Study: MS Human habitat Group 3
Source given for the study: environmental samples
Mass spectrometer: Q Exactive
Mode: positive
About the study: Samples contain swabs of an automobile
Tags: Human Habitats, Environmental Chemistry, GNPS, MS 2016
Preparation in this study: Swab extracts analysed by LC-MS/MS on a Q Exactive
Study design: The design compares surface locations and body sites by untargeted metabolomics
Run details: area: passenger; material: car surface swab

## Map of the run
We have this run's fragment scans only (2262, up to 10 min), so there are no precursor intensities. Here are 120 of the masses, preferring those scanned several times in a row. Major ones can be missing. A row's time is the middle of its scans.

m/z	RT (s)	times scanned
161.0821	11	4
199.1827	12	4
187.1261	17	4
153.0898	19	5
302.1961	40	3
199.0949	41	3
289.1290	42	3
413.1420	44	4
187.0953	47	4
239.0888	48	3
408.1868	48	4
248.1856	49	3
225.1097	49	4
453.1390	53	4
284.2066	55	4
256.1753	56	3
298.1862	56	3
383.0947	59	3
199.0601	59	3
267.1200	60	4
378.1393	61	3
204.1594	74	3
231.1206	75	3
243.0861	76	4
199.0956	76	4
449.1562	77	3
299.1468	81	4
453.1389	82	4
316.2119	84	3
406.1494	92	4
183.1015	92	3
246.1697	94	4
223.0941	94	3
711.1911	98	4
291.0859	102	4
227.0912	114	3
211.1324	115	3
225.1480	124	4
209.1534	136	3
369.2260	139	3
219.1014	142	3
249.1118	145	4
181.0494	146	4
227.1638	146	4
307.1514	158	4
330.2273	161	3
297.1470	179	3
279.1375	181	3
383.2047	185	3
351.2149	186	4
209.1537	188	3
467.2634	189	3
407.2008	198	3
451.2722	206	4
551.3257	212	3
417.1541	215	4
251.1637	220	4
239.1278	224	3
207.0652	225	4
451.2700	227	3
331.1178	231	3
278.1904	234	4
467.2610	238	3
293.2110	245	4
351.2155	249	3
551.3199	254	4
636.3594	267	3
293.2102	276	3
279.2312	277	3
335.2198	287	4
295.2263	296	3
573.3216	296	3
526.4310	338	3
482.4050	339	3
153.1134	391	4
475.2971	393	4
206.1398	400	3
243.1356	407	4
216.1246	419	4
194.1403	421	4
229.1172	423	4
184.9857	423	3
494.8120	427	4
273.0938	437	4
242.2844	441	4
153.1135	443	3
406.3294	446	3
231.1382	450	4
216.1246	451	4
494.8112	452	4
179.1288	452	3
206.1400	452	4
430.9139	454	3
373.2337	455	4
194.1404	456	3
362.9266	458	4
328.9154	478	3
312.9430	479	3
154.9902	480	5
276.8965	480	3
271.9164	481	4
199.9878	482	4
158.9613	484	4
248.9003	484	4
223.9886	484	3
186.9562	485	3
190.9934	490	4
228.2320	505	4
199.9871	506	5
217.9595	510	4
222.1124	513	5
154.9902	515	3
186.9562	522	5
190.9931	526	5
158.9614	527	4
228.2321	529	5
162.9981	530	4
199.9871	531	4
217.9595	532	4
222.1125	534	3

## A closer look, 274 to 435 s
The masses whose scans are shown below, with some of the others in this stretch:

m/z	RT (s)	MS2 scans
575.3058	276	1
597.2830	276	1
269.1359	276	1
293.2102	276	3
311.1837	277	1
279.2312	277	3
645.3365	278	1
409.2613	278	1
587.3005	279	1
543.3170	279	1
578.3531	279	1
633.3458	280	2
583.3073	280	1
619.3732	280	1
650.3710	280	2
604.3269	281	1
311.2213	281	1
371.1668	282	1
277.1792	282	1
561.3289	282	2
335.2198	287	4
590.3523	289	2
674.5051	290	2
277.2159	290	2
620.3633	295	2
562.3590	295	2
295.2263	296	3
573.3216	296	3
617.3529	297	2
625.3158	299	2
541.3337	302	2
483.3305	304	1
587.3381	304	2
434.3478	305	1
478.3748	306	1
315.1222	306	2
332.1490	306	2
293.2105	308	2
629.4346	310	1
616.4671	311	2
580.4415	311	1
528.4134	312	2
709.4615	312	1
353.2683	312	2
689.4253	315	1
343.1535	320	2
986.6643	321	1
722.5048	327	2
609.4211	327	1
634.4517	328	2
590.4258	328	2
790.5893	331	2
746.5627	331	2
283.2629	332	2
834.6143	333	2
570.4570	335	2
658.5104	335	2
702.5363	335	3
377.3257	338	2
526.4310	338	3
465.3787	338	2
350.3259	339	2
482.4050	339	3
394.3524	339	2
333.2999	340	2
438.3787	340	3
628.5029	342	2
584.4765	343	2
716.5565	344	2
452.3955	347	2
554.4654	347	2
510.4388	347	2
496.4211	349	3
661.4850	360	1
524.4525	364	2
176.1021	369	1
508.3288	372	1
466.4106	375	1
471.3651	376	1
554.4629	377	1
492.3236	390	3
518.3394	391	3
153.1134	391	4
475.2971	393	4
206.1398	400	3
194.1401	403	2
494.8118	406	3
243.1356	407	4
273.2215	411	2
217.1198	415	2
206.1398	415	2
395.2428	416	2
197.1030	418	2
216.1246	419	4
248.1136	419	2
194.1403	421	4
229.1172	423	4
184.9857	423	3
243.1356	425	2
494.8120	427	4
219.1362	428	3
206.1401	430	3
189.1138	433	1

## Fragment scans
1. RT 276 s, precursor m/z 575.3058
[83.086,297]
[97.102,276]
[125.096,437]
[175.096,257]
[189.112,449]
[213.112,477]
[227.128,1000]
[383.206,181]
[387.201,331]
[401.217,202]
Ion formula probably C28H47O12+.
Peaks:
  401.217 C20H33O8+
  387.201 C19H31O8+
  383.206 C20H31O7+
  227.128 C12H19O4+
  213.112 C11H17O4+
  189.112 C9H17O4+
  175.096 C8H15O4+
  97.102 C7H13+
  83.086 C6H11+

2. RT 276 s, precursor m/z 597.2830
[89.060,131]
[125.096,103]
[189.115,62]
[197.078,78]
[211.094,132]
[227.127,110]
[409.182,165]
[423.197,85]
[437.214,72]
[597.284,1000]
Fragments with one fitting formula: 89.060 C4H9O2+.

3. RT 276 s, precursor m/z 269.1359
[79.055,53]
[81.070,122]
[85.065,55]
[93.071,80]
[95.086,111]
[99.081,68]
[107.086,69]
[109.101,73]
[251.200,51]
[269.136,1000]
Ion formula probably C12H22NaO5+.
Peaks:
  269.136 precursor
  109.101 C8H13+
  107.086 C8H11+
  99.081 C6H11O+
  95.086 C7H11+
  85.065 C5H9O+
  81.070 C6H9+
  79.055 C6H7+

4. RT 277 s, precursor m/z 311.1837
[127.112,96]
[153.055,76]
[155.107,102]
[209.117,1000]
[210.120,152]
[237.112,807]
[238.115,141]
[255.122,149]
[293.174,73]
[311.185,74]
Ion C17H27O5+, likely [M+H]+ of C17H26O5; structure open.
Peaks:
  311.185 precursor
  293.174 C17H25O4+ loss of H2O
  255.122 C13H19O5+ loss of C4H8
  237.112 C13H17O4+ loss of C4H10O
  209.117 C12H17O3+
  155.107 C9H15O2+
  153.055 C8H9O3+
  127.112 C8H15O+

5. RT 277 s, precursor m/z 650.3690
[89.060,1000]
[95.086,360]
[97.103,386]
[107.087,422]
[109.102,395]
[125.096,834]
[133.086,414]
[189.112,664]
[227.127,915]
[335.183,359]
Fragments with one fitting formula: 133.086 C6H13O3+, 109.102 C8H13+, 95.086 C7H11+, 89.060 C4H9O2+.

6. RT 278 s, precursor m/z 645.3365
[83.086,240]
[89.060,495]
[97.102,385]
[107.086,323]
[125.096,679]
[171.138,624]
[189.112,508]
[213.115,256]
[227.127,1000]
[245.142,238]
Fragments with one fitting formula: 107.086 C8H11+, 97.102 C7H13+, 89.060 C4H9O2+, 83.086 C6H11+.

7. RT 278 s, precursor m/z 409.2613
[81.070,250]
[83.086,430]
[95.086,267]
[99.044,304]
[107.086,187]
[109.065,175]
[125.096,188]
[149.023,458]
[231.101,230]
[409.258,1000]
Ranked ion formulas (unconfirmed): C20H41O6S+ 0.81. Top candidate: [M+H]+ of C20H40O6S. If C20H41O6S+: peaks explained: 109.065 C7H9O+, 107.086 C8H11+, 99.044 C5H7O2+, 95.086 C7H11+, 83.086 C6H11+, 81.070 C6H9+.

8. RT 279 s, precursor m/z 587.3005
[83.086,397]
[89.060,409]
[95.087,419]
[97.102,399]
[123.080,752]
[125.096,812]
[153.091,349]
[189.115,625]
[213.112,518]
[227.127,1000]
Fragments with one fitting formula: 97.102 C7H13+, 89.060 C4H9O2+, 83.086 C6H11+.

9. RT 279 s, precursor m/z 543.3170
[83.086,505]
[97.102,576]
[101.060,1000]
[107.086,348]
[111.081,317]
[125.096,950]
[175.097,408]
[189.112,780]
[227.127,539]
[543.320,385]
Ion formula probably C28H47O10+.
Peaks:
  543.320 precursor
  227.127 C12H19O4+
  189.112 C9H17O4+
  175.097 C8H15O4+
  111.081 C7H11O+
  107.086 C8H11+
  101.060 C5H9O2+
  97.102 C7H13+
  83.086 C6H11+

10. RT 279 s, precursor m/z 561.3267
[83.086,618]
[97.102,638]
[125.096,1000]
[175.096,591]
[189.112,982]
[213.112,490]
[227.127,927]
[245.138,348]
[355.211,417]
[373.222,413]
Ion formula probably C28H49O11+.
Peaks:
  373.222 C19H33O7+
  355.211 C19H31O6+
  245.138 C12H21O5+
  227.127 C12H19O4+
  213.112 C11H17O4+
  189.112 C9H17O4+
  175.096 C8H15O4+
  97.102 C7H13+
  83.086 C6H11+

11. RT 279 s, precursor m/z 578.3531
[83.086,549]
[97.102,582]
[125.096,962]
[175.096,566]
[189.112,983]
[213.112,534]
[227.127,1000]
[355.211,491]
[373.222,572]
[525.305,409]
Ion formula probably C28H52NO11+.
Peaks:
  525.305 C28H45O9+ loss of 2 H2O + NH3
  373.222 C19H33O7+
  355.211 C19H31O6+
  227.127 C12H19O4+
  213.112 C11H17O4+
  189.112 C9H17O4+
  175.096 C8H15O4+
  97.102 C7H13+
  83.086 C6H11+

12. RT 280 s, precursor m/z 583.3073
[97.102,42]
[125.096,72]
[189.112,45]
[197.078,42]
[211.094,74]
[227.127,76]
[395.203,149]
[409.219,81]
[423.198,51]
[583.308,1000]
Ion formula probably C28H48NaO11+.
Peaks:
  583.308 precursor
  409.219 C20H34NaO7+
  395.203 C19H32NaO7+
  227.127 C12H19O4+
  211.094 C9H16NaO4+
  197.078 C8H14NaO4+
  189.112 C9H17O4+
  97.102 C7H13+

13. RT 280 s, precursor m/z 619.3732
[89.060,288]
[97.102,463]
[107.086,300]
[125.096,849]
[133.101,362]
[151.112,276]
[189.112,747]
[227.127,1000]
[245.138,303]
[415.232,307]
Fragments with one fitting formula: 151.112 C10H15O+, 133.101 C10H13+, 107.086 C8H11+, 97.102 C7H13+, 89.060 C4H9O2+.

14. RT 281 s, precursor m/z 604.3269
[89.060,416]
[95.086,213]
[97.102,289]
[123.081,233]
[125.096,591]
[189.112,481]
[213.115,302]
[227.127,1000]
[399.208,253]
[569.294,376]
Fragments with one fitting formula: 97.102 C7H13+, 95.086 C7H11+, 89.060 C4H9O2+.

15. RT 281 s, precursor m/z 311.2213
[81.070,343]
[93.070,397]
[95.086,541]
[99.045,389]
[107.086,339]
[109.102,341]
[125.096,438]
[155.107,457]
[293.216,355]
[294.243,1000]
Ion formula C18H31O4+; adduct and structure open.
Peaks:
  155.107 C9H15O2+
  109.102 C8H13+
  107.086 C8H11+
  99.045 C5H7O2+
  95.086 C7H11+
  93.070 C7H9+
  81.070 C6H9+

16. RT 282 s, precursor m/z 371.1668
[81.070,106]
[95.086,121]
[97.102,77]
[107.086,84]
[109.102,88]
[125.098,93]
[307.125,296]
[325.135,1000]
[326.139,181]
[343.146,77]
Fragments with one fitting formula: 109.102 C8H13+, 107.086 C8H11+, 97.102 C7H13+, 95.086 C7H11+, 81.070 C6H9+.

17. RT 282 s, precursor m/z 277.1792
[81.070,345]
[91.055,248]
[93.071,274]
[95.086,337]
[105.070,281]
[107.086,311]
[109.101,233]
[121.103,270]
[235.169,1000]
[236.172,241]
Ranked ion formulas (unconfirmed): C17H25O3+ 0.30. Precursor loses C2H2O to 235.169. Fragments with one fitting formula: 109.101 C8H13+, 107.086 C8H11+, 105.070 C8H9+, 95.086 C7H11+, 91.055 C7H7+, 81.070 C6H9+.

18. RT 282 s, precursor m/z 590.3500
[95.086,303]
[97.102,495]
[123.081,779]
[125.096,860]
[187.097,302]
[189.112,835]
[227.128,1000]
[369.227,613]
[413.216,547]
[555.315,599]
Ion formula probably C29H52NO11+.
Peaks:
  555.315 C29H47O10+ loss of H2O + NH3
  413.216 C21H33O8+
  369.227 C20H33O6+
  227.128 C12H19O4+
  189.112 C9H17O4+
  187.097 C9H15O4+
  97.102 C7H13+
  95.086 C7H11+

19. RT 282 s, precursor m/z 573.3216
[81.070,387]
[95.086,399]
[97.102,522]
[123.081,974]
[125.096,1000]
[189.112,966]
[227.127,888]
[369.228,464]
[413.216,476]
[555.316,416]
Fragments with one fitting formula: 97.102 C7H13+, 95.086 C7H11+, 81.070 C6H9+.

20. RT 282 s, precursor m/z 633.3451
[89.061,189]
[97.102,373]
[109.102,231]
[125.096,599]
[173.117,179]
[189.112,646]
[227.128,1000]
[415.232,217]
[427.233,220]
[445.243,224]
Ion formula probably C31H53O13+. Another ion of the same compound would help confirm this.
Peaks:
  445.243 C22H37O9+
  427.233 C22H35O8+
  415.232 C21H35O8+
  227.128 C12H19O4+
  189.112 C9H17O4+
  173.117 C9H17O3+
  109.102 C8H13+
  97.102 C7H13+

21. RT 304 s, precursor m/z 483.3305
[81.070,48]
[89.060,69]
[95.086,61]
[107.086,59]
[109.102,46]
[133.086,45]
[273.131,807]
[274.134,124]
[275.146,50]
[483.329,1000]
Ion formula probably C25H48NaO7+. Another ion of the same compound would help confirm this.
Peaks:
  483.329 precursor
  275.146 C11H24NaO6+
  273.131 C11H22NaO6+
  109.102 C8H13+
  107.086 C8H11+
  95.086 C7H11+
  81.070 C6H9+

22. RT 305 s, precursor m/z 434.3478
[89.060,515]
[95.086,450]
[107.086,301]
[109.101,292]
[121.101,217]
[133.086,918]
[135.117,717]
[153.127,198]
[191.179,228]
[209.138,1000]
Ion C23H48NO6+, likely [M+NH4]+ of C23H44O6; structure open.
Peaks:
  209.138 C9H21O5+
  191.179 C14H23+
  153.127 C10H17O+
  135.117 C10H15+
  109.101 C8H13+
  107.086 C8H11+
  95.086 C7H11+

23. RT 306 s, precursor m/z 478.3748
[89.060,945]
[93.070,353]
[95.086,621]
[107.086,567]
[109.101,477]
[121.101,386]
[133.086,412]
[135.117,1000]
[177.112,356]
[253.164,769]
Ion C25H52NO7+, likely [M+NH4]+ of C25H48O7; structure open.
Peaks:
  253.164 C11H25O6+
  135.117 C10H15+
  109.101 C8H13+
  107.086 C8H11+
  95.086 C7H11+
  93.070 C7H9+

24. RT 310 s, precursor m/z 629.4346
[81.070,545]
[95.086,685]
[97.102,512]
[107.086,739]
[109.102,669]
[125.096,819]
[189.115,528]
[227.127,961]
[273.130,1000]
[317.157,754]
Fragments with one fitting formula: 109.102 C8H13+, 107.086 C8H11+, 97.102 C7H13+, 95.086 C7H11+, 81.070 C6H9+.

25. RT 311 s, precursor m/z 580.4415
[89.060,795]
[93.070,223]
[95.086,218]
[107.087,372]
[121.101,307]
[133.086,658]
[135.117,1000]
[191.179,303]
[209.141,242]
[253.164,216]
Ranked ion formulas (unconfirmed): C30H62NO9+ 0.66. If C30H62NO9+: fragment formulas: 253.164 C11H25O6+, 191.179 C14H23+, 135.117 C10H15+, 133.086 C6H13O3+, 95.086 C7H11+, 93.070 C7H9+, 89.060 C4H9O2+.

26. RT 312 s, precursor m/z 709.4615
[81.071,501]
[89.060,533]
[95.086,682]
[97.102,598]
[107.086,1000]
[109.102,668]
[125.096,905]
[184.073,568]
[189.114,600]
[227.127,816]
Fragments with one fitting formula: 109.102 C8H13+, 107.086 C8H11+, 97.102 C7H13+, 95.086 C7H11+, 89.060 C4H9O2+, 81.071 C6H9+.

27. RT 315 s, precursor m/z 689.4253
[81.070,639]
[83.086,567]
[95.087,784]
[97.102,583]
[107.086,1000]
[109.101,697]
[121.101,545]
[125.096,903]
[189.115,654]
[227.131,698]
Fragments with one fitting formula: 109.101 C8H13+, 107.086 C8H11+, 97.102 C7H13+, 83.086 C6H11+, 81.070 C6H9+.

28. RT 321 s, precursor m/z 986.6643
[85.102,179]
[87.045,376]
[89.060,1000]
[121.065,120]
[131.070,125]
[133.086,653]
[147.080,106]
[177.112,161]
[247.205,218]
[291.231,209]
Tentatively CCCCCCCCCc1ccc(OCCOCCOCCOCCOCCOCCOCCOCCOCCOCCOCCOCCOCCOCCOCCOCCOCCO)cc1 (C49H92O18, [M+NH4]+).
Chance of each structure for C49H92O18 [M+NH4]+:
  CCCCCCCCCc1ccc(OCCOCCOCCOCCOCCOCCOCCOCCOCCOCCOCCOCCOCCOCCOCCOCCOCCO)cc1, p=0.60
  none of these, p=0.40
Peaks:
  291.231 C19H31O2+
  247.205 C17H27O+
  177.112 C8H17O4+
  147.080 C10H11O+
  133.086 C6H13O3+
  131.070 C6H11O3+
  121.065 C8H9O+
  89.060 C4H9O2+
  87.045 C4H7O2+
  85.102 C6H13+

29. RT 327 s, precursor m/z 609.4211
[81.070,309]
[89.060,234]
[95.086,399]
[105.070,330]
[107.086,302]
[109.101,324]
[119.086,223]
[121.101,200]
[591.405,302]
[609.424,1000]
Ranked ion formulas (unconfirmed): C31H61O11+ 0.68; C32H57N4O7+ 0.15. Top candidate: [M+H]+ of C31H60O11. If C31H61O11+: fragments: 119.086 C9H11+, 109.101 C8H13+, 107.086 C8H11+, 105.070 C8H9+, 95.086 C7H11+, 89.060 C4H9O2+, 81.070 C6H9+.

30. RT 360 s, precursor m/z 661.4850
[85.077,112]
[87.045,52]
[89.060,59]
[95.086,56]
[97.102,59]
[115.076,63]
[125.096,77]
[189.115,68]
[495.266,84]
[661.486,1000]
Ion formula C34H70NaO10+; adduct and structure open. Another ion of the same compound would help confirm this.

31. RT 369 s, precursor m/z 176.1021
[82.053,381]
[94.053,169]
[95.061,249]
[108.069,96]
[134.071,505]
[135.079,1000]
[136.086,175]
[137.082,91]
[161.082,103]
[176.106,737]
Not annotated.

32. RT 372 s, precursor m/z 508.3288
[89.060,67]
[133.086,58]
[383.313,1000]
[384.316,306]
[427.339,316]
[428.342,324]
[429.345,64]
Fragments with one fitting formula: 133.086 C6H13O3+, 89.060 C4H9O2+.

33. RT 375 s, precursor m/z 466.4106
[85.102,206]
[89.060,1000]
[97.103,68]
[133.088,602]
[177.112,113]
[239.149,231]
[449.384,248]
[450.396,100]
Tentatively CCCCCCCCCCCCCCCOCCOCCOCCOCCOCCO or a related isomer (C25H52O6, [M+NH4]+). Class: Organooxygen compounds.
Peaks:
  449.384 C25H53O6+ loss of NH3
  239.149 C10H23O6+
  85.102 C6H13+

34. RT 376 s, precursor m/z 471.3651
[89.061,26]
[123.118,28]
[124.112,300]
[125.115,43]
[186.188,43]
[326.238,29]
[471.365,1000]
Comes out with scan 33, and the two masses fit one molecule, C25H52O6, as [M+NH4]+ there and [M+Na]+ here. That would make the ion C25H52NaO6+.

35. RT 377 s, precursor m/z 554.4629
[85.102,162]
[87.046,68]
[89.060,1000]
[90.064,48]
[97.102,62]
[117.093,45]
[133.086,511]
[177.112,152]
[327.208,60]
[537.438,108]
Precursor loses NH3 to 537.438. Fragments with one fitting formula: 133.086 C6H13O3+, 89.060 C4H9O2+, 85.102 C6H13+.

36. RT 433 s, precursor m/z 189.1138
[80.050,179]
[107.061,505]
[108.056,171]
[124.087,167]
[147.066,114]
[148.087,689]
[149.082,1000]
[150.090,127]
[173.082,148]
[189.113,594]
Ion formula probably C10H13N4+.
Peaks:
  189.113 precursor
  173.082 C9H9N4+ loss of CH4
  150.090 C7H10N4+•
  149.082 C7H9N4+ loss of C3H4
  148.087 C8H10N3+ loss of C2H3N
  147.066 C7H7N4+ loss of C3H6
  124.087 C6H10N3+ loss of C4H3N
  108.056 C5H6N3+ loss of C5H7N
  107.061 C6H7N2+ loss of C4H6N2
  80.050 C5H6N+

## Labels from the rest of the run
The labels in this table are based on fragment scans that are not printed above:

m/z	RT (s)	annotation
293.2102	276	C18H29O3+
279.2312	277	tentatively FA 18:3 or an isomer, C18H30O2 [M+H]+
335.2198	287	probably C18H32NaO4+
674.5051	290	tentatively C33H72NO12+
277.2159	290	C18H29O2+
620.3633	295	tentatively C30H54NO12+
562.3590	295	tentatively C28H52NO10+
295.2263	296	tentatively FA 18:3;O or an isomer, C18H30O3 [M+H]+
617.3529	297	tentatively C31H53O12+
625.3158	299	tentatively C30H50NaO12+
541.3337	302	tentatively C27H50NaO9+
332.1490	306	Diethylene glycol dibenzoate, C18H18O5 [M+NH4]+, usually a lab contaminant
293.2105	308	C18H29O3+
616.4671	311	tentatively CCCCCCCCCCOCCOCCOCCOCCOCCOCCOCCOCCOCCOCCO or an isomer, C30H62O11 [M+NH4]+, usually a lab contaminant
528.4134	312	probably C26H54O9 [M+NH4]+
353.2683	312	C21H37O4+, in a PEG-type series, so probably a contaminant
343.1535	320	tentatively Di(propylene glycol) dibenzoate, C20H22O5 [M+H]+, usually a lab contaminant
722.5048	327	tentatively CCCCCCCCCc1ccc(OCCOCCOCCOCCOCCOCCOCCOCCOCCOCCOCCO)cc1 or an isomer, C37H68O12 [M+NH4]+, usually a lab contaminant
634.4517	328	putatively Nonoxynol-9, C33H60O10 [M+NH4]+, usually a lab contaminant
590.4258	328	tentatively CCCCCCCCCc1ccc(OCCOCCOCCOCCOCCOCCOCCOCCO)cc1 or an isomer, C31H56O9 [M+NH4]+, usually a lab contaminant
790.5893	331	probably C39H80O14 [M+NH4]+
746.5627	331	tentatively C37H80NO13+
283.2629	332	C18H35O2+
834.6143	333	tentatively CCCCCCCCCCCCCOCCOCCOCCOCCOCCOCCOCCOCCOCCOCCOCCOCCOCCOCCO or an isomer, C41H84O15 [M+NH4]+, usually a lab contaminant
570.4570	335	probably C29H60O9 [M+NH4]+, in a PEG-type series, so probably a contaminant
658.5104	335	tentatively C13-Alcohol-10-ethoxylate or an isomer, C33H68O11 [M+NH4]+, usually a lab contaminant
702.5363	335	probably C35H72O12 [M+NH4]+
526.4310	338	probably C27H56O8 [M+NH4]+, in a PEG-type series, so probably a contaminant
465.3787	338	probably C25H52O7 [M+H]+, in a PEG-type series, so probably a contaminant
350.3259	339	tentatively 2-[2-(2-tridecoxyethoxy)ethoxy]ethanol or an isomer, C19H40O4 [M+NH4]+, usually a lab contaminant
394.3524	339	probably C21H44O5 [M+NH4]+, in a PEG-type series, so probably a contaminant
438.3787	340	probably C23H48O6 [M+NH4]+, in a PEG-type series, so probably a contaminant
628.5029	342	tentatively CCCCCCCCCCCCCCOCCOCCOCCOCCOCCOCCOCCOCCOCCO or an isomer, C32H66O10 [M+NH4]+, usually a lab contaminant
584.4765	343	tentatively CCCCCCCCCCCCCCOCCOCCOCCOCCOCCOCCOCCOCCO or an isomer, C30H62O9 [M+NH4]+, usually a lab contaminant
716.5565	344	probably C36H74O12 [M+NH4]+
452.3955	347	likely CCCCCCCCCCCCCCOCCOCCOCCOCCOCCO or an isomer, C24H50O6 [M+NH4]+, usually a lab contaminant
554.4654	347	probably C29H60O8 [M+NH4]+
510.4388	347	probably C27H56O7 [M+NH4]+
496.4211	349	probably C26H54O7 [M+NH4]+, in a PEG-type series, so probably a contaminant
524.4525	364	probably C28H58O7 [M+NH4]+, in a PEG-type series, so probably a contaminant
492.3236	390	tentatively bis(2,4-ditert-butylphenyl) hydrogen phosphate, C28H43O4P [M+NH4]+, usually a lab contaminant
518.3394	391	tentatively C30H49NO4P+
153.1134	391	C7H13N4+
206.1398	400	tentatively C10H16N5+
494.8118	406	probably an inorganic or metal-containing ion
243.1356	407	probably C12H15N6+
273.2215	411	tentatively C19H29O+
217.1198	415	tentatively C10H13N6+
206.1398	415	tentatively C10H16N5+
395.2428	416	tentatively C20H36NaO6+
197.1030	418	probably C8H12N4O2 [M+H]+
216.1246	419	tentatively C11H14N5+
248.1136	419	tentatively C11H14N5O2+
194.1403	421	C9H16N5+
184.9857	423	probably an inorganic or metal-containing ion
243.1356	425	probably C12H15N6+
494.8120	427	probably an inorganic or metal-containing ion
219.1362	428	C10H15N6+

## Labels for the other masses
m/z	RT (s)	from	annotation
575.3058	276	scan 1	tentatively C28H47O12+
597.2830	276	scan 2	unlabelled
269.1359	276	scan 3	tentatively C12H22NaO5+
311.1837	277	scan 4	probably C17H26O5 [M+H]+
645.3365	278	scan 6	unlabelled
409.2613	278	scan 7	unlabelled
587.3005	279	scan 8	unlabelled
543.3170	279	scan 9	tentatively C28H47O10+
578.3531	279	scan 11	tentatively C28H52NO11+
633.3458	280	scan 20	tentatively C31H53O13+
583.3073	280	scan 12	tentatively C28H48NaO11+
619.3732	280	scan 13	unlabelled
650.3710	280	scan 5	unlabelled
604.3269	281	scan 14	unlabelled
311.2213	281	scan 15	C18H31O4+
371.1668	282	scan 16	unlabelled
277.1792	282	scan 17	unlabelled
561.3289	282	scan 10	tentatively C28H49O11+
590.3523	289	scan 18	tentatively C29H52NO11+
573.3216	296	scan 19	unlabelled
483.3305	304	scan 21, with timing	probably [M+Na]+ of the molecule that gives 478.3748 (C25H48O7)
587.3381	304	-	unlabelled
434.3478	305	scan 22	probably C23H44O6 [M+NH4]+
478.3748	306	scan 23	probably C25H48O7 [M+NH4]+
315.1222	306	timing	probably [M+H]+ of the molecule that gives 332.1490 (Diethylene glycol dibenzoate), usually a lab contaminant
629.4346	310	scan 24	unlabelled
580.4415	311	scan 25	unlabelled
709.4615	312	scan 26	unlabelled
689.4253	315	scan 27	unlabelled
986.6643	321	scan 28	tentatively CCCCCCCCCc1ccc(OCCOCCOCCOCCOCCOCCOCCOCCOCCOCCOCCOCCOCCOCCOCCOCCOCCO)cc1, C49H92O18 [M+NH4]+, usually a lab contaminant
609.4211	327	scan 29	unlabelled
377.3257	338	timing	probably [M+H]+ of the molecule that gives 394.3524 (C21H44O5), in a PEG-type series, so probably a contaminant
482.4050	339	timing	probably [M+NH4]+ of the molecule that gives 465.3787 (C25H52O7), in a PEG-type series, so probably a contaminant
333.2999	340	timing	probably [M+H]+ of the molecule that gives 350.3259 (tentatively 2-[2-(2-tridecoxyethoxy)ethoxy]ethanol or an isomer), usually a lab contaminant
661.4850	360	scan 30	probably C34H70NaO10+
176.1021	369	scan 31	unlabelled
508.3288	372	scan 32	unlabelled
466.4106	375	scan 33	tentatively CCCCCCCCCCCCCCCOCCOCCOCCOCCOCCO or an isomer, C25H52O6 [M+NH4]+, usually a lab contaminant
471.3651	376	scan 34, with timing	probably [M+Na]+ of the molecule that gives 466.4106 (tentatively CCCCCCCCCCCCCCCOCCOCCOCCOCCOCCO or an isomer), usually a lab contaminant
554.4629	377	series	likely a PEG-type polymer or detergent, in a series with steps of C2H4O
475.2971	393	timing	probably [M+H]+ of the molecule that gives 492.3236 (C28H43O4P), usually a lab contaminant
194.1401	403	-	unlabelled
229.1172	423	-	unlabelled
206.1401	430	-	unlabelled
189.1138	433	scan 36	tentatively C10H13N4+

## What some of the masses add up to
- At 306 s, 2 masses probably come from one molecule, C25H48O7: 478.3748 [M+NH4]+ and 483.3305 [M+Na]+.
- At 306 s, 2 masses probably come from one molecule, Diethylene glycol dibenzoate (C18H18O5), usually a lab contaminant: 332.1490 [M+NH4]+ and 315.1222 [M+H]+.
- At 338 s, 2 masses probably come from one molecule, C25H52O7, in a PEG-type series, so probably a contaminant: 465.3787 [M+H]+ and 482.4050 [M+NH4]+.
- At 339 s, 2 masses probably come from one molecule, tentatively 2-[2-(2-tridecoxyethoxy)ethoxy]ethanol or an isomer (C19H40O4), usually a lab contaminant: 350.3259 [M+NH4]+ and 333.2999 [M+H]+.
- At 339 s, 2 masses probably come from one molecule, C21H44O5, in a PEG-type series, so probably a contaminant: 394.3524 [M+NH4]+ and 377.3257 [M+H]+.
- At 375 s, 2 masses probably come from one molecule, tentatively CCCCCCCCCCCCCCCOCCOCCOCCOCCOCCO or an isomer (C25H52O6), usually a lab contaminant: 466.4106 [M+NH4]+ and 471.3651 [M+Na]+.
- At 390 s, 2 masses probably come from one molecule, tentatively bis(2,4-ditert-butylphenyl) hydrogen phosphate (C28H43O4P), usually a lab contaminant: 492.3236 [M+NH4]+ and 475.2971 [M+H]+.